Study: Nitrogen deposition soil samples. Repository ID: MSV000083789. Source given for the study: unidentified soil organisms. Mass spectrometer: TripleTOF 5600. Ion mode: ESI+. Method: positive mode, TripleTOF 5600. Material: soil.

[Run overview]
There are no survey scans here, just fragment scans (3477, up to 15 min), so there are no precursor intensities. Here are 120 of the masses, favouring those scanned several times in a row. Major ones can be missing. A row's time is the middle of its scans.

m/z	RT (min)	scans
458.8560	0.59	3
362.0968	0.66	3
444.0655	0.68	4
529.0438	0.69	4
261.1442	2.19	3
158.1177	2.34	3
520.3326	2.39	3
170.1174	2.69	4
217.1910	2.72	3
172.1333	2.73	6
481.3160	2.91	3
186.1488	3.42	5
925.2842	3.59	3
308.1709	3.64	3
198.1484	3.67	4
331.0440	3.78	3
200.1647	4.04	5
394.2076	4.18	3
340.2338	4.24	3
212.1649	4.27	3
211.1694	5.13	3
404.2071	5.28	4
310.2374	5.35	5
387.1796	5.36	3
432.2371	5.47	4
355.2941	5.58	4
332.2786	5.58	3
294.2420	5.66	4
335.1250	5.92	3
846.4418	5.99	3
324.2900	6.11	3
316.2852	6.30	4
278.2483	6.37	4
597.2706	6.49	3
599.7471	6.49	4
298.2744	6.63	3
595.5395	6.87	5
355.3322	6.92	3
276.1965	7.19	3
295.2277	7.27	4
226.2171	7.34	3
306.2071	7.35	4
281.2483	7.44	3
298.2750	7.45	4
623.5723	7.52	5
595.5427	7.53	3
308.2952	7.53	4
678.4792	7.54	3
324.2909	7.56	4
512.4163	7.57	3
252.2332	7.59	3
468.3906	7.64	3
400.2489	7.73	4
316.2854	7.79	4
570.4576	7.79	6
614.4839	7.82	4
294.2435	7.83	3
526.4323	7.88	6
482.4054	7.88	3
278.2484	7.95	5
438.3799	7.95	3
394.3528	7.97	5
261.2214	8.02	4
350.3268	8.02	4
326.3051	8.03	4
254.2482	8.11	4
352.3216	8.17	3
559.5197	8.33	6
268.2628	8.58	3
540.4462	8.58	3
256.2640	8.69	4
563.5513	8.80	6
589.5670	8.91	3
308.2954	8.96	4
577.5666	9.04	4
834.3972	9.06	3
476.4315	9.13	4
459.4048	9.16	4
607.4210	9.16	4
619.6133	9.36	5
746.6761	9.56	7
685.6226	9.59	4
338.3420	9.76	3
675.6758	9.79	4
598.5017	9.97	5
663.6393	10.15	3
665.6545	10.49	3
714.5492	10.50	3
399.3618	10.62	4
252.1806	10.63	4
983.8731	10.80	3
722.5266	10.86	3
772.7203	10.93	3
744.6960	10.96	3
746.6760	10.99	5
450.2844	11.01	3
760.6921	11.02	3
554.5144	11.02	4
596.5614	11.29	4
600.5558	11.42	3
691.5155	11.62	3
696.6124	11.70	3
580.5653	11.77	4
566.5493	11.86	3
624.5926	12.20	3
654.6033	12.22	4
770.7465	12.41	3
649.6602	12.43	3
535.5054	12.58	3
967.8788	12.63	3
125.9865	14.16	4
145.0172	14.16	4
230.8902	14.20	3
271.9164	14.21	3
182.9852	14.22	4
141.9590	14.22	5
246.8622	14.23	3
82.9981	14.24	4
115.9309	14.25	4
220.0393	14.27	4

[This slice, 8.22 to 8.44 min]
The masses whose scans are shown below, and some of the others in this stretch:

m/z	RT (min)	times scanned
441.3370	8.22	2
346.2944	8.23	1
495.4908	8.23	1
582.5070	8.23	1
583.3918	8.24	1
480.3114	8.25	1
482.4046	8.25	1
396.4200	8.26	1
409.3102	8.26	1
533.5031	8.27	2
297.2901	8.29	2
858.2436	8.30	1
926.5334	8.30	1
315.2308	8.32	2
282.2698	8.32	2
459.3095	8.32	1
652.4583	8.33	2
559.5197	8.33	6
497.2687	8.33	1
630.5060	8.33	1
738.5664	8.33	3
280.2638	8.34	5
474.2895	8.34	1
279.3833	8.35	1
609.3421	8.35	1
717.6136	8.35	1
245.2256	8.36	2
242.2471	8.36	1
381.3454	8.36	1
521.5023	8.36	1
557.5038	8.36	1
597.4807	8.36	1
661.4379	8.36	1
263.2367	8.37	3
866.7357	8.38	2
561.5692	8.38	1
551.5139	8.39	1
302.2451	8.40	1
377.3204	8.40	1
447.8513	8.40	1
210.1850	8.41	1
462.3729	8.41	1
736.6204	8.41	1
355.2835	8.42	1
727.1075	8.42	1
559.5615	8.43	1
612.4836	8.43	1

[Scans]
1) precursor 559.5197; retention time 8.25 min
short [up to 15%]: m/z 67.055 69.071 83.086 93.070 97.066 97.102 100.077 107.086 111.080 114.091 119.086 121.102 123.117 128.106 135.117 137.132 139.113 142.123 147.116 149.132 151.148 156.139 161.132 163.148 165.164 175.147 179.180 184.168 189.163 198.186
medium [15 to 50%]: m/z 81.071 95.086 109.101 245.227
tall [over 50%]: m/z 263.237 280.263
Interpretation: Composition C36H67N2O2+; not identified further. (p = 0.97).
Peaks:
67.055 = C5H7+
69.071 = C5H9+
81.071 = C6H9+
83.086 = C6H11+
93.070 = C7H9+
95.086 = C7H11+
97.066 = C6H9O+
97.102 = C7H13+
100.077 = C5H10NO+
107.086 = C8H11+
109.101 = C8H13+
111.080 = C7H11O+
114.091 = C6H12NO+
119.086 = C9H11+
121.102 = C9H13+
123.117 = C9H15+
128.106 = C7H14NO+
135.117 = C10H15+
137.132 = C10H17+
139.113 = C9H15O+
142.123 = C8H16NO+
147.116 = C11H15+
149.132 = C11H17+
151.148 = C11H19+
161.132 = C12H17+
163.148 = C12H19+
165.164 = C12H21+
175.147 = C13H19+
179.180 = C13H23+
189.163 = C14H21+
198.186 = C12H24NO+
245.227 = C18H29+
263.237 = C18H31O+
280.263 = C18H34NO+

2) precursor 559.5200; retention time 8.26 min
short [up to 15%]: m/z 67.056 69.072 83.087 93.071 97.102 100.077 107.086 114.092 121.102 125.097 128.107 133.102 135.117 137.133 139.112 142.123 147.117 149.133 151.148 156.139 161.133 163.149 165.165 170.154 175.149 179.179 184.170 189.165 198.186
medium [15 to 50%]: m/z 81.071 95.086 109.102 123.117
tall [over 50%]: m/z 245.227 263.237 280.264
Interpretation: Composition C36H67N2O2+; not identified further. (p = 0.97).
Peaks:
81.071 = C6H9+
83.087 = C6H11+
93.071 = C7H9+
95.086 = C7H11+
97.102 = C7H13+
100.077 = C5H10NO+
107.086 = C8H11+
109.102 = C8H13+
114.092 = C6H12NO+
121.102 = C9H13+
123.117 = C9H15+
125.097 = C8H13O+
128.107 = C7H14NO+
133.102 = C10H13+
135.117 = C10H15+
137.133 = C10H17+
139.112 = C9H15O+
142.123 = C8H16NO+
147.117 = C11H15+
149.133 = C11H17+
151.148 = C11H19+
156.139 = C9H18NO+
161.133 = C12H17+
163.149 = C12H19+
165.165 = C12H21+
170.154 = C10H20NO+
175.149 = C13H19+
179.179 = C13H23+
184.170 = C11H22NO+
189.165 = C14H21+
198.186 = C12H24NO+
245.227 = C18H29+
263.237 = C18H31O+
280.264 = C18H34NO+

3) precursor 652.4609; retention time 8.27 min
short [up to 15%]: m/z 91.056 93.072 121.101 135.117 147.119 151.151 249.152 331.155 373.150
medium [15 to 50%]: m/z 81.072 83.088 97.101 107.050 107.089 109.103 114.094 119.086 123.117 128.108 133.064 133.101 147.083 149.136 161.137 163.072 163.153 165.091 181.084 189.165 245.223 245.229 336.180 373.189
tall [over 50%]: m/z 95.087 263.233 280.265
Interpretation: Tentative composition C46H58N3+. This ion alone may not settle the call. Much of the strong signal is not assigned to this ion.

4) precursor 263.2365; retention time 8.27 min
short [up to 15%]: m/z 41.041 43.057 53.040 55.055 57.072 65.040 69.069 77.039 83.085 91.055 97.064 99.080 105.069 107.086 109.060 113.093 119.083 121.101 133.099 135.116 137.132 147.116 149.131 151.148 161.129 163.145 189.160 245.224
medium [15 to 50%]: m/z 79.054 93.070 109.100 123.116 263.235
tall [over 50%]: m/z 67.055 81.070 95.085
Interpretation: Composition C18H31O+; not identified further. (p = 1.00). Class: Fatty Acyls.
Peaks:
55.055 = C4H7+
65.040 = C5H5+
67.055 = C5H7+
69.069 = C5H9+
77.039 = C6H5+
79.054 = C6H7+
81.070 = C6H9+
83.085 = C6H11+
91.055 = C7H7+
93.070 = C7H9+
95.085 = C7H11+
105.069 = C8H9+
107.086 = C8H11+
109.100 = C8H13+
121.101 = C9H13+
123.116 = C9H15+
135.116 = C10H15+
137.132 = C10H17+
147.116 = C11H15+
149.131 = C11H17+
151.148 = C11H19+
263.235 = precursor

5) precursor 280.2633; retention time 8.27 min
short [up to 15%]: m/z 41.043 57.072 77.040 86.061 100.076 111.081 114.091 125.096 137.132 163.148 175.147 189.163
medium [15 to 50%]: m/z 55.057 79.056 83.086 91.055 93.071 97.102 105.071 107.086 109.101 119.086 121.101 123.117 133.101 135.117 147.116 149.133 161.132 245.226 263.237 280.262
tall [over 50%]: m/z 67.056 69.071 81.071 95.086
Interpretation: Composition C18H34NO+; not identified further. (p = 1.00). Class: Fatty Acyls.
Peaks:
67.056 = C5H7+
69.071 = C5H9+
77.040 = C6H5+
79.056 = C6H7+
81.071 = C6H9+
83.086 = C6H11+
86.061 = C4H8NO+
91.055 = C7H7+
93.071 = C7H9+
95.086 = C7H11+
97.102 = C7H13+
100.076 = C5H10NO+
105.071 = C8H9+
107.086 = C8H11+
109.101 = C8H13+
111.081 = C7H11O+
114.091 = C6H12NO+
119.086 = C9H11+
121.101 = C9H13+
123.117 = C9H15+
125.096 = C8H13O+
133.101 = C10H13+
135.117 = C10H15+
137.132 = C10H17+
147.116 = C11H15+
149.133 = C11H17+
163.148 = C12H19+
245.226 = C18H29+ (loss of H2O + NH3)
263.237 = C18H31O+ (loss of NH3)
280.262 = precursor

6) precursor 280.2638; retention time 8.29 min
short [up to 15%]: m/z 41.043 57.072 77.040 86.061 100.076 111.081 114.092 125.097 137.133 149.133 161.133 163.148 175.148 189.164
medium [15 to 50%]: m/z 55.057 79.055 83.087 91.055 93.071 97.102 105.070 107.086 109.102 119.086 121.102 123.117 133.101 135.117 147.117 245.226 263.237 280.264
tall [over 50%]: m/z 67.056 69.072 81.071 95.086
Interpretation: Composition C18H34NO+; not identified further. (p = 1.00).
Peaks:
69.072 = C5H9+
77.040 = C6H5+
79.055 = C6H7+
81.071 = C6H9+
83.087 = C6H11+
86.061 = C4H8NO+
91.055 = C7H7+
93.071 = C7H9+
95.086 = C7H11+
97.102 = C7H13+
100.076 = C5H10NO+
105.070 = C8H9+
107.086 = C8H11+
109.102 = C8H13+
111.081 = C7H11O+
114.092 = C6H12NO+
119.086 = C9H11+
121.102 = C9H13+
123.117 = C9H15+
125.097 = C8H13O+
133.101 = C10H13+
135.117 = C10H15+
137.133 = C10H17+
147.117 = C11H15+
149.133 = C11H17+
163.148 = C12H19+
245.226 = C18H29+ (loss of H2O + NH3)
263.237 = C18H31O+ (loss of NH3)
280.264 = precursor

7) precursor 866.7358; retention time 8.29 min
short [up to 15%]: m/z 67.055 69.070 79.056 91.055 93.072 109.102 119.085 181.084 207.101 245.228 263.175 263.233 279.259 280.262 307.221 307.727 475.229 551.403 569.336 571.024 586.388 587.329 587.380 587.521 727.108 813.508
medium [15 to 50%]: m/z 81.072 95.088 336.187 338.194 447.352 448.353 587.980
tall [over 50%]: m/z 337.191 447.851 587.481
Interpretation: Low-mass fragments fit 109.102 C8H13+, 91.055 C7H7+, 79.056 C6H7+, 69.070 C5H9+, 67.055 C5H7+.

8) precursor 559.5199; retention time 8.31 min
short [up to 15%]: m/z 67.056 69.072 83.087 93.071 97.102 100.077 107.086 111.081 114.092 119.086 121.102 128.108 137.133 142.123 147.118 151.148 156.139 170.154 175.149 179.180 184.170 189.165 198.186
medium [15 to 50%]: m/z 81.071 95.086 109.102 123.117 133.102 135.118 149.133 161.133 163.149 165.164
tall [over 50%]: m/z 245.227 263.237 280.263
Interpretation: Composition C36H67N2O2+; not identified further. (p = 0.97).
Peaks:
81.071 = C6H9+
83.087 = C6H11+
93.071 = C7H9+
95.086 = C7H11+
97.102 = C7H13+
100.077 = C5H10NO+
107.086 = C8H11+
109.102 = C8H13+
111.081 = C7H11O+
114.092 = C6H12NO+
119.086 = C9H11+
121.102 = C9H13+
123.117 = C9H15+
128.108 = C7H14NO+
133.102 = C10H13+
135.118 = C10H15+
137.133 = C10H17+
142.123 = C8H16NO+
147.118 = C11H15+
149.133 = C11H17+
151.148 = C11H19+
156.139 = C9H18NO+
161.133 = C12H17+
163.149 = C12H19+
165.164 = C12H21+
170.154 = C10H20NO+
175.149 = C13H19+
179.180 = C13H23+
184.170 = C11H22NO+
189.165 = C14H21+
198.186 = C12H24NO+
245.227 = C18H29+
263.237 = C18H31O+
280.263 = C18H34NO+

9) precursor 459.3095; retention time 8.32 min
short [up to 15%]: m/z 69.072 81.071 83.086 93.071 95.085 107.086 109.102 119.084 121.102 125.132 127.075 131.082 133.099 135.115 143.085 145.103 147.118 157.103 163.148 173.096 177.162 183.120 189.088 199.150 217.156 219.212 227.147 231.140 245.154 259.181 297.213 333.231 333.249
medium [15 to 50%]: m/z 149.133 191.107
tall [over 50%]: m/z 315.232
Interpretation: [M+H]+ of C28H42O5; a weak lead is Chaxine B, CC(C)C(C)C=CC(C)C1CCC2C(=CC(=O)OC3(C)CCC(O)CC3=O)C(=O)CCC21C or something close to it. (p = 0.50). Class: Prenol lipids.
Chance of each structure for C28H42O5 [M+H]+:
Chaxine B, CC(C)C(C)C=CC(C)C1CCC2C(=CC(=O)OC3(C)CCC(O)CC3=O)C(=O)CCC21C: 41%
CC(C)C(C)C=CC(C)C1CCC2C(=CC(=O)OC3CCC(C)(O)C(=O)C3)C(=O)CCC21C: 16%
none of these: 43%
Peaks:
93.071 = C7H9+
95.085 = C7H11+
107.086 = C8H11+
125.132 = C9H17+
145.103 = C11H13+
149.133 = C11H17+
163.148 = C12H19+
173.096 = C12H13O+
191.107 = C12H15O2+
199.150 = C15H19+
219.212 = C16H27+
231.140 = C15H19O2+
245.154 = C16H21O2+
315.232 = C21H31O2+

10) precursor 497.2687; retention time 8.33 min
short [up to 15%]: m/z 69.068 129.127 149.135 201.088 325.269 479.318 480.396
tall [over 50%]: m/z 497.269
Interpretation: Elutes with scan 9, and together they fit one molecule, C28H42O5, as [M+H]+ there and [M+K]+ here. The ion is then C28H42KO5+.

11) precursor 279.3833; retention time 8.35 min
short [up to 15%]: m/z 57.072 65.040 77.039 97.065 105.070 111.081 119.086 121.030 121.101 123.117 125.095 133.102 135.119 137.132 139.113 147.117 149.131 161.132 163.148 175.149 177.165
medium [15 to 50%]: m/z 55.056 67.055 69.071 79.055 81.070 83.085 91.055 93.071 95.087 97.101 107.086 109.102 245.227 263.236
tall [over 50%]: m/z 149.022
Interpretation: Low-mass fragments fit 79.055 C6H7+, 77.039 C6H5+, 69.071 C5H9+, 67.055 C5H7+, 55.056 C4H7+.

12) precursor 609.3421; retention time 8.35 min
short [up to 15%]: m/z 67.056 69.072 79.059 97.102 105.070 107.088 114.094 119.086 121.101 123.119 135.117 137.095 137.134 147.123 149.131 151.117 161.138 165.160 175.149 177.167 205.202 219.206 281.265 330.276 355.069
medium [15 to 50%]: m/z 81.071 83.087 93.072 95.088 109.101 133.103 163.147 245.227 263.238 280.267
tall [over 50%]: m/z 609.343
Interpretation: Low-mass fragments fit 147.123 C5H15N4O+, 137.134 C10H17+, 135.117 C10H15+, 119.086 C9H11+, 105.070 C8H9+, 97.102 C7H13+, 83.087 C6H11+, 81.071 C6H9+.

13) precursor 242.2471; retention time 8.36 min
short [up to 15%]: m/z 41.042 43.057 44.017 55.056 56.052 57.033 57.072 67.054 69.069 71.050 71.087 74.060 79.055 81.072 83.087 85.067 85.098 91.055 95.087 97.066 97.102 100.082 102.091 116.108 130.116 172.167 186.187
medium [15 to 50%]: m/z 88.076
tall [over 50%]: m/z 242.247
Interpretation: [M+H]+ of C15H31NO; a weak lead is Pentadecanamide, CCCCCCCCCCCCCCC(N)=O or something close to it. (p = 0.52).
Chance of each structure for C15H31NO [M+H]+:
Pentadecanamide, CCCCCCCCCCCCCCC(N)=O: 29%
none of these: 71%
Peaks:
57.033 = C3H5O+
67.054 = C5H7+
69.069 = C5H9+
71.050 = C4H7O+
74.060 = C3H8NO+
79.055 = C6H7+
88.076 = C4H10NO+
95.087 = C7H11+
97.066 = C6H9O+
97.102 = C7H13+
102.091 = C5H12NO+
116.108 = C6H14NO+
186.187 = C11H24NO+ (loss of C4H8)
242.247 = precursor

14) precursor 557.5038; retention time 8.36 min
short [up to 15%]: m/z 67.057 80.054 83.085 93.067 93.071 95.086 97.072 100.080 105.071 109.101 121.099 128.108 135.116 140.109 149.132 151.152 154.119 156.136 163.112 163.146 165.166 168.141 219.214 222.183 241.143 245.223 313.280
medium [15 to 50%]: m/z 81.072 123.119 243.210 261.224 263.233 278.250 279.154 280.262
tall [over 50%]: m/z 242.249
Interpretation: Low-mass fragments fit 95.086 C7H11+, 83.085 C6H11+.

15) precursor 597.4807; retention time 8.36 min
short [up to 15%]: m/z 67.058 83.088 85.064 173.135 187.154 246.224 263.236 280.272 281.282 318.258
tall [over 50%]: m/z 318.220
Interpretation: Tentative composition C36H66KN2O2+. This ion alone may not settle the call. (p = 0.55).
Peaks:
85.064 = C5H9O+
263.236 = C18H31O+
281.282 = C19H37O+
318.258 = C19H37KN+

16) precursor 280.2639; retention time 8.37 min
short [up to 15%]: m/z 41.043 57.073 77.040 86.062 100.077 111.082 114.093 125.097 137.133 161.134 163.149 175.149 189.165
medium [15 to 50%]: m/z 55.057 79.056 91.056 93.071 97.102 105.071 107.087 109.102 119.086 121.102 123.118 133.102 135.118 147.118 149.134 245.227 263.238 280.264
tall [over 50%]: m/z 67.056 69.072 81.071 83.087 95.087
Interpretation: Tentatively the lipid FA 18:2 amide (C18H33NO, [M+H]+). (p = 0.66).
Peaks:
81.071 = C6H9+
83.087 = C6H11+
86.062 = C4H8NO+
93.071 = C7H9+
95.087 = C7H11+
97.102 = C7H13+
100.077 = C5H10NO+
105.071 = C8H9+
107.087 = C8H11+
109.102 = C8H13+
111.082 = C7H11O+
114.093 = C6H12NO+
119.086 = C9H11+
121.102 = C9H13+
123.118 = C9H15+
125.097 = C8H13O+
133.102 = C10H13+
135.118 = C10H15+
137.133 = C10H17+
147.118 = C11H15+
149.134 = C11H17+
163.149 = C12H19+
245.227 = C18H29+ (loss of H2O + NH3)
263.238 = C18H31O+ (loss of NH3)
280.264 = precursor

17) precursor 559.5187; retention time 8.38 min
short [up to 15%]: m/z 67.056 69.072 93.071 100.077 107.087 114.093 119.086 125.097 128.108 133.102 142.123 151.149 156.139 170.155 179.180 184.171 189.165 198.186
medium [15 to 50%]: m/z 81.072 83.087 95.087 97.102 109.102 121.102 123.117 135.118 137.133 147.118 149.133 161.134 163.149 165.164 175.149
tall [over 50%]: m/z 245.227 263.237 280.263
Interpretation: Composition C36H67N2O2+; not identified further. (p = 0.97).
Peaks:
81.072 = C6H9+
83.087 = C6H11+
93.071 = C7H9+
95.087 = C7H11+
97.102 = C7H13+
100.077 = C5H10NO+
107.087 = C8H11+
109.102 = C8H13+
114.093 = C6H12NO+
119.086 = C9H11+
121.102 = C9H13+
123.117 = C9H15+
125.097 = C8H13O+
128.108 = C7H14NO+
133.102 = C10H13+
135.118 = C10H15+
137.133 = C10H17+
142.123 = C8H16NO+
147.118 = C11H15+
149.133 = C11H17+
151.149 = C11H19+
156.139 = C9H18NO+
161.134 = C12H17+
163.149 = C12H19+
165.164 = C12H21+
170.155 = C10H20NO+
175.149 = C13H19+
179.180 = C13H23+
184.171 = C11H22NO+
189.165 = C14H21+
198.186 = C12H24NO+
245.227 = C18H29+
263.237 = C18H31O+
280.263 = C18H34NO+

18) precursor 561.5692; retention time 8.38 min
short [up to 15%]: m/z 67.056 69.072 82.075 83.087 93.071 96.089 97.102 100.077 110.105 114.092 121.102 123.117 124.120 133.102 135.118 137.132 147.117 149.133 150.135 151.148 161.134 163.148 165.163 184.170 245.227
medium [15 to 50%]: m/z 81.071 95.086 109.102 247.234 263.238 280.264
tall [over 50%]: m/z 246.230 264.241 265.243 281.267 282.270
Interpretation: Low-mass fragments fit 135.118 C10H15+, 133.102 C10H13+, 123.117 C9H15+, 121.102 C9H13+, 109.102 C8H13+, 97.102 C7H13+, 95.086 C7H11+, 93.071 C7H9+, 83.087 C6H11+, 81.071 C6H9+.

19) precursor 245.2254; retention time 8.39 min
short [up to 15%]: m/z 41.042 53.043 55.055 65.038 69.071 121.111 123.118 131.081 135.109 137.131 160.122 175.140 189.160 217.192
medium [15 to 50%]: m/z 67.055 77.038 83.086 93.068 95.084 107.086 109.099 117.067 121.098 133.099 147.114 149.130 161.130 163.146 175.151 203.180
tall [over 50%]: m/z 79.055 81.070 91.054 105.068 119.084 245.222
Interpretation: Precursor loses C3H6 to 203.180. Low-mass fragments fit 123.118 C9H15+, 107.086 C8H11+, 83.086 C6H11+, 79.055 C6H7+, 69.071 C5H9+, 67.055 C5H7+, 55.055 C4H7+.

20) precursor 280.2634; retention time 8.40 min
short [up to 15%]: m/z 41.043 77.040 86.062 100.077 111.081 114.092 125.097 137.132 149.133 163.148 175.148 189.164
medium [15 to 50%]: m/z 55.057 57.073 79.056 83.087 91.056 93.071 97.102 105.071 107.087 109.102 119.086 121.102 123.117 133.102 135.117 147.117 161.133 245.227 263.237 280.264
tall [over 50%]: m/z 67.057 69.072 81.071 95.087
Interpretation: Tentatively the lipid FA 18:2 amide (C18H33NO, [M+H]+). (p = 0.66).
Peaks:
81.071 = C6H9+
83.087 = C6H11+
91.056 = C7H7+
93.071 = C7H9+
95.087 = C7H11+
97.102 = C7H13+
100.077 = C5H10NO+
105.071 = C8H9+
107.087 = C8H11+
109.102 = C8H13+
111.081 = C7H11O+
114.092 = C6H12NO+
119.086 = C9H11+
121.102 = C9H13+
123.117 = C9H15+
125.097 = C8H13O+
133.102 = C10H13+
135.117 = C10H15+
137.132 = C10H17+
147.117 = C11H15+
149.133 = C11H17+
163.148 = C12H19+
245.227 = C18H29+ (loss of H2O + NH3)
263.237 = C18H31O+ (loss of NH3)
280.264 = precursor

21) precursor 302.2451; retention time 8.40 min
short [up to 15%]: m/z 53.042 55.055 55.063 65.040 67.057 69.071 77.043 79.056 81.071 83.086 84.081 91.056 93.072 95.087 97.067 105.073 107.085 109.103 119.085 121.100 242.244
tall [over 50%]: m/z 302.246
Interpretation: Tentatively the lipid FA 18:2 amide (C18H33NO, [M+Na]+). This ion alone may not settle the call. (p = 0.62).
Peaks:
55.055 = C4H7+
69.071 = C5H9+
81.071 = C6H9+
83.086 = C6H11+
84.081 = C5H10N+
91.056 = C7H7+
95.087 = C7H11+
107.085 = C8H11+
109.103 = C8H13+
119.085 = C9H11+
302.246 = precursor

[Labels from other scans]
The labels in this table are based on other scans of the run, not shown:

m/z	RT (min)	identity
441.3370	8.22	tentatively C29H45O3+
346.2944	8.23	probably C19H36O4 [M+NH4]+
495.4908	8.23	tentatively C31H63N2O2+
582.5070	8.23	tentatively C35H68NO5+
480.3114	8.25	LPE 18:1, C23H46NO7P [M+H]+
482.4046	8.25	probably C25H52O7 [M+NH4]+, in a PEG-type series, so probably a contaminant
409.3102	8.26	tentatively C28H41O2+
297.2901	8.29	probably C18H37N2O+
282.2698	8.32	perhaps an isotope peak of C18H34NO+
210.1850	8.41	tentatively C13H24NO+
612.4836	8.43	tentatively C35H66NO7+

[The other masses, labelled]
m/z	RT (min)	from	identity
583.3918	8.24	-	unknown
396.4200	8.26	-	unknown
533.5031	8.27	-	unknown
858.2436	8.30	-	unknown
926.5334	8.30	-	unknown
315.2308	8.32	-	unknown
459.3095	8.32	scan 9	tentatively Chaxine B or an isomer, C28H42O5 [M+H]+
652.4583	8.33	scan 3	tentatively C46H58N3+ (the spectrum may be mixed)
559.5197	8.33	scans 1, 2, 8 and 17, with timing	probably [2M+H]+ of the molecule that gives 302.2451 (tentatively FA 18:2 amide)
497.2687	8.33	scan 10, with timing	probably [M+K]+ of the molecule that gives 459.3095 (tentatively Chaxine B or an isomer)
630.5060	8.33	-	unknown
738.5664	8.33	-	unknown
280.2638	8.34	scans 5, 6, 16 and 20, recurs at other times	tentatively FA 18:2 amide, C18H33NO [M+H]+ (perhaps background, or a peak's tail)
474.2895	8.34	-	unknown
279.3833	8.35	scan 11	unknown
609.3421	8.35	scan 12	unknown
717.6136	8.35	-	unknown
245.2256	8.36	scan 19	unknown
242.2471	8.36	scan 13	tentatively Pentadecanamide or an isomer, C15H31NO [M+H]+
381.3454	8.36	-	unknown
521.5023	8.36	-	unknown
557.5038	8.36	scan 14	unknown
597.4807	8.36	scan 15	tentatively C36H66KN2O2+
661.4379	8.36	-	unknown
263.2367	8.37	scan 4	C18H31O+
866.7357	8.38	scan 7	unknown
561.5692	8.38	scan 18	unknown
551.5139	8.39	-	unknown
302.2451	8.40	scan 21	tentatively FA 18:2 amide, C18H33NO [M+Na]+
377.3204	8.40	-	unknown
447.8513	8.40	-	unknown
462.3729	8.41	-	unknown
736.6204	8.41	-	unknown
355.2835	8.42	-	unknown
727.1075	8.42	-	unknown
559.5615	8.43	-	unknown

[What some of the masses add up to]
- At 8.32 min, 2 masses probably come from one molecule, tentatively Chaxine B or an isomer (C28H42O5): 459.3095 [M+H]+ and 497.2687 [M+K]+.
- At 8.40 min, 2 masses probably come from one molecule, tentatively FA 18:2 amide (C18H33NO): 302.2451 [M+Na]+ and 559.5197 [2M+H]+.